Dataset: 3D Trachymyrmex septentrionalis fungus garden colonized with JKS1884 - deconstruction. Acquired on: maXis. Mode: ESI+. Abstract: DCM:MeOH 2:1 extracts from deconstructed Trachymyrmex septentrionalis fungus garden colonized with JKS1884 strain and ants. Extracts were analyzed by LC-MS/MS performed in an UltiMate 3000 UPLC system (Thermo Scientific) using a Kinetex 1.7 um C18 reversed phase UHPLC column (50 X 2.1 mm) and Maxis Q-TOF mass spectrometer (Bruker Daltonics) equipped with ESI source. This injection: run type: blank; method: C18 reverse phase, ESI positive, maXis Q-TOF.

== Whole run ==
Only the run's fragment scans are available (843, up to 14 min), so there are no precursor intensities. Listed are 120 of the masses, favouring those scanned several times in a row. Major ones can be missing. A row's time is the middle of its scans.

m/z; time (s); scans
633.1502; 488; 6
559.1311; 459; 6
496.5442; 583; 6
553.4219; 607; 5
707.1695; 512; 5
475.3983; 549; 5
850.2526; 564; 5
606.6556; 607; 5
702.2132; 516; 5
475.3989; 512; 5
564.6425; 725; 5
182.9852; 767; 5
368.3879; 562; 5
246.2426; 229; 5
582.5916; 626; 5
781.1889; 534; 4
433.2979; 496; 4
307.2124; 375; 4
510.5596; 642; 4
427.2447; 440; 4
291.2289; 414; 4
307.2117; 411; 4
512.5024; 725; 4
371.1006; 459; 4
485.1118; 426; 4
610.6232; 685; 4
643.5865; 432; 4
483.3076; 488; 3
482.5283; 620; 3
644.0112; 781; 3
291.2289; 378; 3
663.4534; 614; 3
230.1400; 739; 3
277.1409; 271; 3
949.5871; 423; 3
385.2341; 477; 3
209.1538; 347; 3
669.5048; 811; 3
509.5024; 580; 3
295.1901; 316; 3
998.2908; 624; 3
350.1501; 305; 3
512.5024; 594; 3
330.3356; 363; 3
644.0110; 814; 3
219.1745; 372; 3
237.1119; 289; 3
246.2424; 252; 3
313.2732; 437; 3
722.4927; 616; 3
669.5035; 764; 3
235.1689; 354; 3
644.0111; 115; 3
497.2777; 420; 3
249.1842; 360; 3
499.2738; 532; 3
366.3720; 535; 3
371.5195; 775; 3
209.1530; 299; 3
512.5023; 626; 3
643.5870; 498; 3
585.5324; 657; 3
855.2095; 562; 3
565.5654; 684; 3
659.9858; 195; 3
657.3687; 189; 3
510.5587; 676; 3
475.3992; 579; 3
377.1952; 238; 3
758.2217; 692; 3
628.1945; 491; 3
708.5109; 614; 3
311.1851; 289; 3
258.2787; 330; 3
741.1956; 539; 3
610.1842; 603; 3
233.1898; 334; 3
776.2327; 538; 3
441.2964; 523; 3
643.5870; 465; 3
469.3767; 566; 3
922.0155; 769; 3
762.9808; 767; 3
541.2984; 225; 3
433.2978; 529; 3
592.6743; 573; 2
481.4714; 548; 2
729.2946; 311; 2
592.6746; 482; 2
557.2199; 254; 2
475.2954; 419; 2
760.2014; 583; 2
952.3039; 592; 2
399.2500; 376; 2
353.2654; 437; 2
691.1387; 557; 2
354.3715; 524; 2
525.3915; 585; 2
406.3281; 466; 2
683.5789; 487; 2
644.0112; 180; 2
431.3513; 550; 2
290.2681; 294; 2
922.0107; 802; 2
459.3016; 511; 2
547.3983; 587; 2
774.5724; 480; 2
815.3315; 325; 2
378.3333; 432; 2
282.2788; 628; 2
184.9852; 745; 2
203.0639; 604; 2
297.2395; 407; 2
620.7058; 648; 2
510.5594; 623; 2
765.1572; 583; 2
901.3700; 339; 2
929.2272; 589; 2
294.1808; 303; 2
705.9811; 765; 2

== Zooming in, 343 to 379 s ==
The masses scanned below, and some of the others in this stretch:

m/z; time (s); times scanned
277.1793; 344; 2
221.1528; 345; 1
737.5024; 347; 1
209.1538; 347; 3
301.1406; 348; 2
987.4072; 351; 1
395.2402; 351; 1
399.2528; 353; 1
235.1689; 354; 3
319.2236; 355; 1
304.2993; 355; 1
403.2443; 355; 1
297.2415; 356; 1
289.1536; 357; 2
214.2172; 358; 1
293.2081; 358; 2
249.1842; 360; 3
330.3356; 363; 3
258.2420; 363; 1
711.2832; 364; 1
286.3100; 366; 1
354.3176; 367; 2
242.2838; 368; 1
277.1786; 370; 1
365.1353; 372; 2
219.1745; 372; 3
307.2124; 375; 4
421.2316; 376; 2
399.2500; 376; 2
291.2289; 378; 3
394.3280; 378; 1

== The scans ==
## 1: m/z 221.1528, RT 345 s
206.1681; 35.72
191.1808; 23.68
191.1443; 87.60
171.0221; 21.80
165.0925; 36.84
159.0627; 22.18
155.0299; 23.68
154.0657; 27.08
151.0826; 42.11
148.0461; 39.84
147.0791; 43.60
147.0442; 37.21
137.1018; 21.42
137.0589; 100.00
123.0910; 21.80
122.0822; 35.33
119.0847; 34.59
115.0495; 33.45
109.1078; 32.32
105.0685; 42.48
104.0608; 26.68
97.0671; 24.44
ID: Tentative composition C14H21O2+. Much of the strong signal is not assigned to this ion.

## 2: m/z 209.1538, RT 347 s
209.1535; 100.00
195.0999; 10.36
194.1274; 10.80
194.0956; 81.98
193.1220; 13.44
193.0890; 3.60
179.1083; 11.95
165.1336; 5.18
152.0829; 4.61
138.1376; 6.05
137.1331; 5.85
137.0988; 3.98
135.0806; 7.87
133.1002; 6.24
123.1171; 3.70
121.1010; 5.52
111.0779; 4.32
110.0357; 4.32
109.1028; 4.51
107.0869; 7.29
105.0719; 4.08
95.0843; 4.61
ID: Tentative composition C13H21O2+.

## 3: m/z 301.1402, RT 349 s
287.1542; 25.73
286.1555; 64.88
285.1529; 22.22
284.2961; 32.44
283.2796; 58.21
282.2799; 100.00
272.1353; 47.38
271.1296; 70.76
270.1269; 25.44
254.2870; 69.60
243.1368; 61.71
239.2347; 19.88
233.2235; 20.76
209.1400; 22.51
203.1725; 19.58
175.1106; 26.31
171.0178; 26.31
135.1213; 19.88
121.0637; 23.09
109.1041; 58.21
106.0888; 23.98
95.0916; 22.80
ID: Tentative composition C16H22NaO4+. This scan alone may not settle the call.

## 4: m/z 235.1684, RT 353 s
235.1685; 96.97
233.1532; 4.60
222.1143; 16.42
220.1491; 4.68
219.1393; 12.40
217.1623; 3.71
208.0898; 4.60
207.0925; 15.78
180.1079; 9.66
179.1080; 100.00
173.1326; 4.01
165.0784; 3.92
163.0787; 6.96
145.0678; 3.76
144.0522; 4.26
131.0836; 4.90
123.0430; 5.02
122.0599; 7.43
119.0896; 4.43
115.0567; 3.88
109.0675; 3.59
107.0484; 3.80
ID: Likely formula C15H22O2 ([M+H]+, ion C15H23O2+).

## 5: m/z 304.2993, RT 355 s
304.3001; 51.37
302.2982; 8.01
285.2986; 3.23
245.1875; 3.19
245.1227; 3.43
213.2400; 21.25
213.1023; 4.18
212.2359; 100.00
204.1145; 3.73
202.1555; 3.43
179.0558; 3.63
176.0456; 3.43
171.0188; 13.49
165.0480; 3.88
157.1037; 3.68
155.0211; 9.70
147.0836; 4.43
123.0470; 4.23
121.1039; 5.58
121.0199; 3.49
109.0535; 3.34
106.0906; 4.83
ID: Tentative composition C21H38N+.

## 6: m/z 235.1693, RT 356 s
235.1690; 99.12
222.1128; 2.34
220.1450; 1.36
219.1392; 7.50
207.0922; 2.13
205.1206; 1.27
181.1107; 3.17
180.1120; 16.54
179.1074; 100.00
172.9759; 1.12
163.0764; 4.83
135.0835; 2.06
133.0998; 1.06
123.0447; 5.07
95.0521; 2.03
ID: [M+H]+ of C15H22O2: 3,5-Ditert-butyl-4-hydroxybenzaldehyde, CC(C)(C)c1cc(C=O)cc(C(C)(C)C)c1O.
Possible structures for C15H22O2 [M+H]+ (probability): 0.90 3,5-Ditert-butyl-4-hydroxybenzaldehyde, CC(C)(C)c1cc(C=O)cc(C(C)(C)C)c1O; 0.05 3,5-Di-tert-butylsalicylaldehyde, CC(C)(C)c1cc(C=O)c(O)c(C(C)(C)C)c1; 0.05 something else
Annotated peaks: 123.0447 C7H7O2+ (loss of C8H16); 163.0764 C10H11O2+ (loss of C5H12); 179.1074 C11H15O2+ from *c1cc(C=O)cc(C(C)(C)C)c1O; 219.1392 C14H19O2+ (loss of CH4); 235.1690 C15H23O2+ precursor

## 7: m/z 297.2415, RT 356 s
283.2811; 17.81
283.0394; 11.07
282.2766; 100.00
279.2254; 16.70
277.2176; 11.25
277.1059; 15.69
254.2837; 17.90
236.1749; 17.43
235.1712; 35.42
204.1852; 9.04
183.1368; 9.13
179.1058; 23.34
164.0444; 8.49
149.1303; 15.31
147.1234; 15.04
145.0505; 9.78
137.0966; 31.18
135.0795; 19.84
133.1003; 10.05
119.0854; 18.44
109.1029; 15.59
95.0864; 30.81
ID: Tentative composition C18H33O3+.

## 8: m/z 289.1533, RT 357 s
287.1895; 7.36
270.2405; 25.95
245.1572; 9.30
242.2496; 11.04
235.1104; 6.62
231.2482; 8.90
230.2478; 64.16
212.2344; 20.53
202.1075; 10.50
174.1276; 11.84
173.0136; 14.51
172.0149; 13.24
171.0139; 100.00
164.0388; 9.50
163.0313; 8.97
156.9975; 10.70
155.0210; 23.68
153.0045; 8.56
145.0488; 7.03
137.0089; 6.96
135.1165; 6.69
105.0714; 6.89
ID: By mass alone: 174.1276 C12H16N+, 135.1165 C10H15+. Formula: undetermined. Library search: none.

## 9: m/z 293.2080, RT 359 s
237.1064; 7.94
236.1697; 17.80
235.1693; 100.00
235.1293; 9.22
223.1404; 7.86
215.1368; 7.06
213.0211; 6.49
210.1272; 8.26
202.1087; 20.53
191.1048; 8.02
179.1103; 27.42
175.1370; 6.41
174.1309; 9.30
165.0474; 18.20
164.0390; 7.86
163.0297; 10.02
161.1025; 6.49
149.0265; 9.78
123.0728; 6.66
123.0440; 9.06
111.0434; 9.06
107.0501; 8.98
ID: Formula: undetermined. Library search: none.

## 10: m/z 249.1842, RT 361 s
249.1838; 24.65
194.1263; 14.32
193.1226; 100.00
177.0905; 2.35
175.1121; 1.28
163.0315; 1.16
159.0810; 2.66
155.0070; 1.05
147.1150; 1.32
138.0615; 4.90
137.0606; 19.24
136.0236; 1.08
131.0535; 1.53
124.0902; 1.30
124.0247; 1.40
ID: [M+H]+ of C16H24O2, probably 3',5'-Bis(tert-butyl)-4'-hydroxyacetophenone, CC(=O)c1cc(C(C)(C)C)c(O)c(C(C)(C)C)c1.
Possible structures for C16H24O2 [M+H]+ (probability): 0.86 3',5'-Bis(tert-butyl)-4'-hydroxyacetophenone, CC(=O)c1cc(C(C)(C)C)c(O)c(C(C)(C)C)c1; 0.04 1-(3,5-dibutyl-4-hydroxyphenyl)ethanone, CCCCc1cc(C(C)=O)cc(CCCC)c1O; 0.10 something else
Annotated peaks: 137.0606 C8H9O2+ (loss of C8H16); 193.1226 C12H17O2+ from *c1cc(C(C)=O)cc(C(C)(C)C)c1O; 249.1838 C16H25O2+ precursor

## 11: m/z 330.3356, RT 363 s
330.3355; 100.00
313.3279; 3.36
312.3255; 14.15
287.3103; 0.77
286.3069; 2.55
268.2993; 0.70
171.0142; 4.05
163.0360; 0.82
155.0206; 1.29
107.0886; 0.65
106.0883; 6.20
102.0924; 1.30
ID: Composition C20H44NO2+; not identified further.

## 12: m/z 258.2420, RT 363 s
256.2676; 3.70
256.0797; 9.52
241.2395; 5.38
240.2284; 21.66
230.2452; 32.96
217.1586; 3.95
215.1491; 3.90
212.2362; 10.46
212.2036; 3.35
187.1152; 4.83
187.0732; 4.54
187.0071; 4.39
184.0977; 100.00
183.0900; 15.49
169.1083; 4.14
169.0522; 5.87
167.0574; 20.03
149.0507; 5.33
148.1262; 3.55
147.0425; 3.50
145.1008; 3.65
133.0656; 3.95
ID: Tentative composition C15H32NO2+. Much of the strong signal is not assigned to this ion.

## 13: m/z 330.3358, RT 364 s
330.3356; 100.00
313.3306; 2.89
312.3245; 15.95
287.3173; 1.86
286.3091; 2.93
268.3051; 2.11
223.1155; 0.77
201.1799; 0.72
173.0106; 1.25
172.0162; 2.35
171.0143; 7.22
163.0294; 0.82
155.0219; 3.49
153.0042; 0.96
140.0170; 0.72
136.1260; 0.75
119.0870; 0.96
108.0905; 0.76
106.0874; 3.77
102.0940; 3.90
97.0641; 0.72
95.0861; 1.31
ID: Tentative composition C20H44NO2+.

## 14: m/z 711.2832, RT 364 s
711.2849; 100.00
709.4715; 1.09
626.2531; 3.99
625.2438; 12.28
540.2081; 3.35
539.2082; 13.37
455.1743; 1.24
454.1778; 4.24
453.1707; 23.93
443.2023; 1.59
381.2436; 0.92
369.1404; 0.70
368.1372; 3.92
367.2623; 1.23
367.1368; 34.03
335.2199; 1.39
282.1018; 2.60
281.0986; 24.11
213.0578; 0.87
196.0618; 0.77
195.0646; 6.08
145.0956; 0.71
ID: Tentative composition C32H48NaO16+.
Annotated peaks: 195.0646 C10H11O4+; 281.0986 C12H18NaO6+; 335.2199 C18H32NaO4+; 367.1368 C16H24NaO8+; 443.2023 C23H32NaO7+; 539.2082 C24H36NaO12+ (loss of C8H12O4); 626.2531 C28H43NaO14+•; 711.2849 C32H48NaO16+ precursor

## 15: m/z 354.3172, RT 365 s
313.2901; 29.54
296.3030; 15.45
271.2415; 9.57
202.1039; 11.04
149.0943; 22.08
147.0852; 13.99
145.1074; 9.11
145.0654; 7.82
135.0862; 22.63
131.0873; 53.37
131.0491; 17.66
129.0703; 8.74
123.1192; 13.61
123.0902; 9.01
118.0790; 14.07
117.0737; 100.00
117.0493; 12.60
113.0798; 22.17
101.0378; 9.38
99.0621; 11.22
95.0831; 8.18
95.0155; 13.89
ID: By mass alone: 129.0703 C10H9+. Formula: undetermined. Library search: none.

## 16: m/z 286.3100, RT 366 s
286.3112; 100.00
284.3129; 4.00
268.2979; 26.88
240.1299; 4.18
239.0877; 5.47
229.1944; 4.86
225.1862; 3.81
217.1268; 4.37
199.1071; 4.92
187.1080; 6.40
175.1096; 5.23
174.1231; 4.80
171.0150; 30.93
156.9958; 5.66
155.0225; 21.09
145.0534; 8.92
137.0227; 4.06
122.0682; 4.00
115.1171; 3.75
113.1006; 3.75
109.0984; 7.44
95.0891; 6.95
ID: Tentative composition C18H40NO+.

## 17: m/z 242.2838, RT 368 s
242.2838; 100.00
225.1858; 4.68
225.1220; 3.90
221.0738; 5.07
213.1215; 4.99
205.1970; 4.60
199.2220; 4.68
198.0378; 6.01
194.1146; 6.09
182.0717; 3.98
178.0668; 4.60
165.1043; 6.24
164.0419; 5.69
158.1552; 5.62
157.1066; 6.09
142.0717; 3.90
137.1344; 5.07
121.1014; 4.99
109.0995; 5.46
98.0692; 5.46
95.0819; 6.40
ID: Tentative composition C16H36N+.

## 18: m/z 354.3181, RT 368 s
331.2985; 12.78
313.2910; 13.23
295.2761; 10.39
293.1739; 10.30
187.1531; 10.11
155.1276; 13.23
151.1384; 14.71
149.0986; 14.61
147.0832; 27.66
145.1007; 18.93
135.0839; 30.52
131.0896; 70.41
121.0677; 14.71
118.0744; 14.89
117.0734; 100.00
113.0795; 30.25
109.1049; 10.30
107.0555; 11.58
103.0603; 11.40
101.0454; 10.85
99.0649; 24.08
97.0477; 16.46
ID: By mass alone: 145.1007 C11H13+. Formula: undetermined. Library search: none.

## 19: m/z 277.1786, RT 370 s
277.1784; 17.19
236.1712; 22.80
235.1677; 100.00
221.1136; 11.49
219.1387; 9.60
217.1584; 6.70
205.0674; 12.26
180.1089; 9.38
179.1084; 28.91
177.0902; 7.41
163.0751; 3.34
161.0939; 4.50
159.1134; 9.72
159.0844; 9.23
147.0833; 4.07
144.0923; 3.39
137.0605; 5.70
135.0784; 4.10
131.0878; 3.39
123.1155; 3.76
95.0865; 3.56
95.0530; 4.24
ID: Tentative composition C17H25O3+. The call may need more than this one scan.

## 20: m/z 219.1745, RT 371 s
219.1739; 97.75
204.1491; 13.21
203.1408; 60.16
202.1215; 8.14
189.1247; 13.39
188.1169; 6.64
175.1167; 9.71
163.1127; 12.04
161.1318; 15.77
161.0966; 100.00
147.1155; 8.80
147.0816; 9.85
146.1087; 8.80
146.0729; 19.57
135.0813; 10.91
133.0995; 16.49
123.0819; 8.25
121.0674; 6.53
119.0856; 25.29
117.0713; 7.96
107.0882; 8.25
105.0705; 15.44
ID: Likely formula C15H22O ([M+H]+, ion C15H23O+).
Annotated peaks: 105.0705 C8H9+ (loss of C7H14O); 119.0856 C9H11+ (loss of C6H12O); 135.0813 C9H11O+ (loss of C6H12); 147.0816 C10H11O+ (loss of C5H12); 161.0966 C11H13O+ (loss of C4H10); 161.1318 C12H17+ (loss of C3H6O); 163.1127 C11H15O+ (loss of C4H8); 219.1739 C15H23O+ precursor

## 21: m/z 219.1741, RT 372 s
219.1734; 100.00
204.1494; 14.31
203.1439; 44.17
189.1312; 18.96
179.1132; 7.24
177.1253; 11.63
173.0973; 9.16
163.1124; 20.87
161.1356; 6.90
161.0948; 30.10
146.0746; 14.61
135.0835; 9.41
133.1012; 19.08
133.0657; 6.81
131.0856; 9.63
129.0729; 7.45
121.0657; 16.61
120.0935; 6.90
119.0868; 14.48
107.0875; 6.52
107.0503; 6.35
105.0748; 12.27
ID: Composition C15H23O+; not identified further.

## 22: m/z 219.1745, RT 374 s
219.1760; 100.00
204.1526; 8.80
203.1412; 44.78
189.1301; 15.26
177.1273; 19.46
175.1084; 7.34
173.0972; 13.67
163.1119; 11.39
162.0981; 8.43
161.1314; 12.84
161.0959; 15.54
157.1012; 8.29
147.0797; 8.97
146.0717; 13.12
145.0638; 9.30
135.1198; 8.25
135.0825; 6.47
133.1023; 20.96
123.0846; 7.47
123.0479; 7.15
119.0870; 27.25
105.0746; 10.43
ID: Tentative composition C15H23O+.

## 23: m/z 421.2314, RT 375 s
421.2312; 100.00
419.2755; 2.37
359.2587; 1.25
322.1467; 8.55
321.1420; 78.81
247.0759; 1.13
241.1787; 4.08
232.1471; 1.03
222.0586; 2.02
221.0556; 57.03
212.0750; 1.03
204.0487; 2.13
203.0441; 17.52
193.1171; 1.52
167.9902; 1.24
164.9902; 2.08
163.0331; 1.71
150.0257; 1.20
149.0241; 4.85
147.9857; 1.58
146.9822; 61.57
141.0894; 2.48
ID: Likely formula C18H39O7P ([M+Na]+, ion C18H39NaO7P+). Class: Organic phosphoric acids and derivatives.
Possible structures for C18H39O7P [M+Na]+ (probability): 0.17 Tri(butoxyethyl)phosphate, CCCCOCCOP(=O)(OCCOCCCC)OCCOCCCC; 0.83 something else
Annotated peaks: 146.9822 C2H5NaO4P+; 203.0441 C6H13NaO4P+; 221.0556 C6H15NaO5P+; 241.1787 C12H26NaO3+ (loss of C6H13O4P); 421.2312 C18H39NaO7P+ precursor

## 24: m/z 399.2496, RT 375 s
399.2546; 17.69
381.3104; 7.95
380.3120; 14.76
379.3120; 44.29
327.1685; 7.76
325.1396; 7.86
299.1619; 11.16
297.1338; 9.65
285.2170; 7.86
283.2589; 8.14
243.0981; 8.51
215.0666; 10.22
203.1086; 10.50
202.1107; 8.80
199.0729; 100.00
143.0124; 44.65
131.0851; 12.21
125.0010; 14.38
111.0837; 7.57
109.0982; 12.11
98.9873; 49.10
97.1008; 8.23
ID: Comes out with scan 23, and the two masses fit one molecule, C18H39O7P, as [M+Na]+ there and [M+H]+ here. [M+H]+ of C18H39O7P; best candidate, uncertain: Tri(butoxyethyl)phosphate, CCCCOCCOP(=O)(OCCOCCCC)OCCOCCCC.

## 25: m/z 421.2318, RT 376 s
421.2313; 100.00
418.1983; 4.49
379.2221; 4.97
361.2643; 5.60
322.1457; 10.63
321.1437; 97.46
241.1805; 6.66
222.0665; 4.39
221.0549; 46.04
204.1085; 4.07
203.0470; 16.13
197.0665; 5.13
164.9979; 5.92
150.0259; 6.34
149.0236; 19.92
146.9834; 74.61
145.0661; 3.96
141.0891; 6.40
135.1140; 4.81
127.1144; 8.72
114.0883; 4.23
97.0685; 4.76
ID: Comes out with scan 24, and the two masses fit one molecule, C18H39O7P, as [M+H]+ there and [M+Na]+ here. [M+Na]+ of C18H39O7P; best candidate, uncertain: Tri(butoxyethyl)phosphate, CCCCOCCOP(=O)(OCCOCCCC)OCCOCCCC. Class: Organic phosphoric acids and derivatives.
Possible structures for C18H39O7P [M+Na]+ (probability): 0.68 Tri(butoxyethyl)phosphate, CCCCOCCOP(=O)(OCCOCCCC)OCCOCCCC; 0.32 something else
Annotated peaks: 141.0891 C6H14NaO2+; 221.0549 C6H15NaO5P+; 241.1805 C14H25O3+; 321.1437 C12H27NaO6P+ (loss of C6H12O); 379.2221 C16H37NaO6P+ (loss of C2H2O); 421.2313 C18H39NaO7P+ precursor

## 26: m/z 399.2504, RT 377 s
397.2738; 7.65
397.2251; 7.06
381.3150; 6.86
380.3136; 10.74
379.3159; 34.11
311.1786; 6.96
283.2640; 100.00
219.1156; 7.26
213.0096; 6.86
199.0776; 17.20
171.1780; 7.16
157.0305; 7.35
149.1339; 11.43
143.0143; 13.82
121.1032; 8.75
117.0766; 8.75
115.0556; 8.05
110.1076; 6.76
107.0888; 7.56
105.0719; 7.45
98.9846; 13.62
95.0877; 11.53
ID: Elutes with scan 23, and together they fit one molecule, C18H39O7P, as [M+Na]+ there and [M+H]+ here. That would make the ion C18H40O7P+.

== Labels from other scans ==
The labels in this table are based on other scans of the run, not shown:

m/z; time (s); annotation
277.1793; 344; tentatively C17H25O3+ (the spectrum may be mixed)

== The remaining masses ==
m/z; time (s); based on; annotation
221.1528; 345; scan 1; tentatively C14H21O2+ (the spectrum may be mixed)
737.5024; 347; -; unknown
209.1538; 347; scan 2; tentatively C13H21O2+
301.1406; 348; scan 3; tentatively C16H22NaO4+
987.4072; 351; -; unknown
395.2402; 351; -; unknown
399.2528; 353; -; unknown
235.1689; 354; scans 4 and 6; 3,5-Ditert-butyl-4-hydroxybenzaldehyde, C15H22O2 [M+H]+, usually a lab contaminant
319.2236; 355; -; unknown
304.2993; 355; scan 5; tentatively C21H38N+
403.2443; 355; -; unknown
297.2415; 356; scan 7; tentatively C18H33O3+
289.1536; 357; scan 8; unknown
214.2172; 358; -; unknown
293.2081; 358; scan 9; unknown
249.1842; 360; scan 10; likely 3',5'-Bis(tert-butyl)-4'-hydroxyacetophenone, C16H24O2 [M+H]+, usually a lab contaminant
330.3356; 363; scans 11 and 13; probably C20H44NO2+
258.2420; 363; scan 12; tentatively C15H32NO2+ (the spectrum may be mixed)
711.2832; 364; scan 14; tentatively C32H48NaO16+
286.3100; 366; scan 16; tentatively C18H40NO+
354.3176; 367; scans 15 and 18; unknown
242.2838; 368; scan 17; tentatively C16H36N+
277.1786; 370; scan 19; tentatively C17H25O3+
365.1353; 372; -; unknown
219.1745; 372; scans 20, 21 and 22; probably C15H22O [M+H]+
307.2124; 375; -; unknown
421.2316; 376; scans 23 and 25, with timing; probably [M+Na]+ of the molecule that gives 399.2500 (tentatively Tri(butoxyethyl)phosphate), usually a lab contaminant
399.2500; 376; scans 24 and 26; tentatively Tri(butoxyethyl)phosphate, C18H39O7P [M+H]+, usually a lab contaminant
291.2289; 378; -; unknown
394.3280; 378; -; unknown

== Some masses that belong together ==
- At 376 s, 2 masses probably come from one molecule, tentatively Tri(butoxyethyl)phosphate (C18H39O7P), usually a lab contaminant: 399.2500 [M+H]+ and 421.2316 [M+Na]+.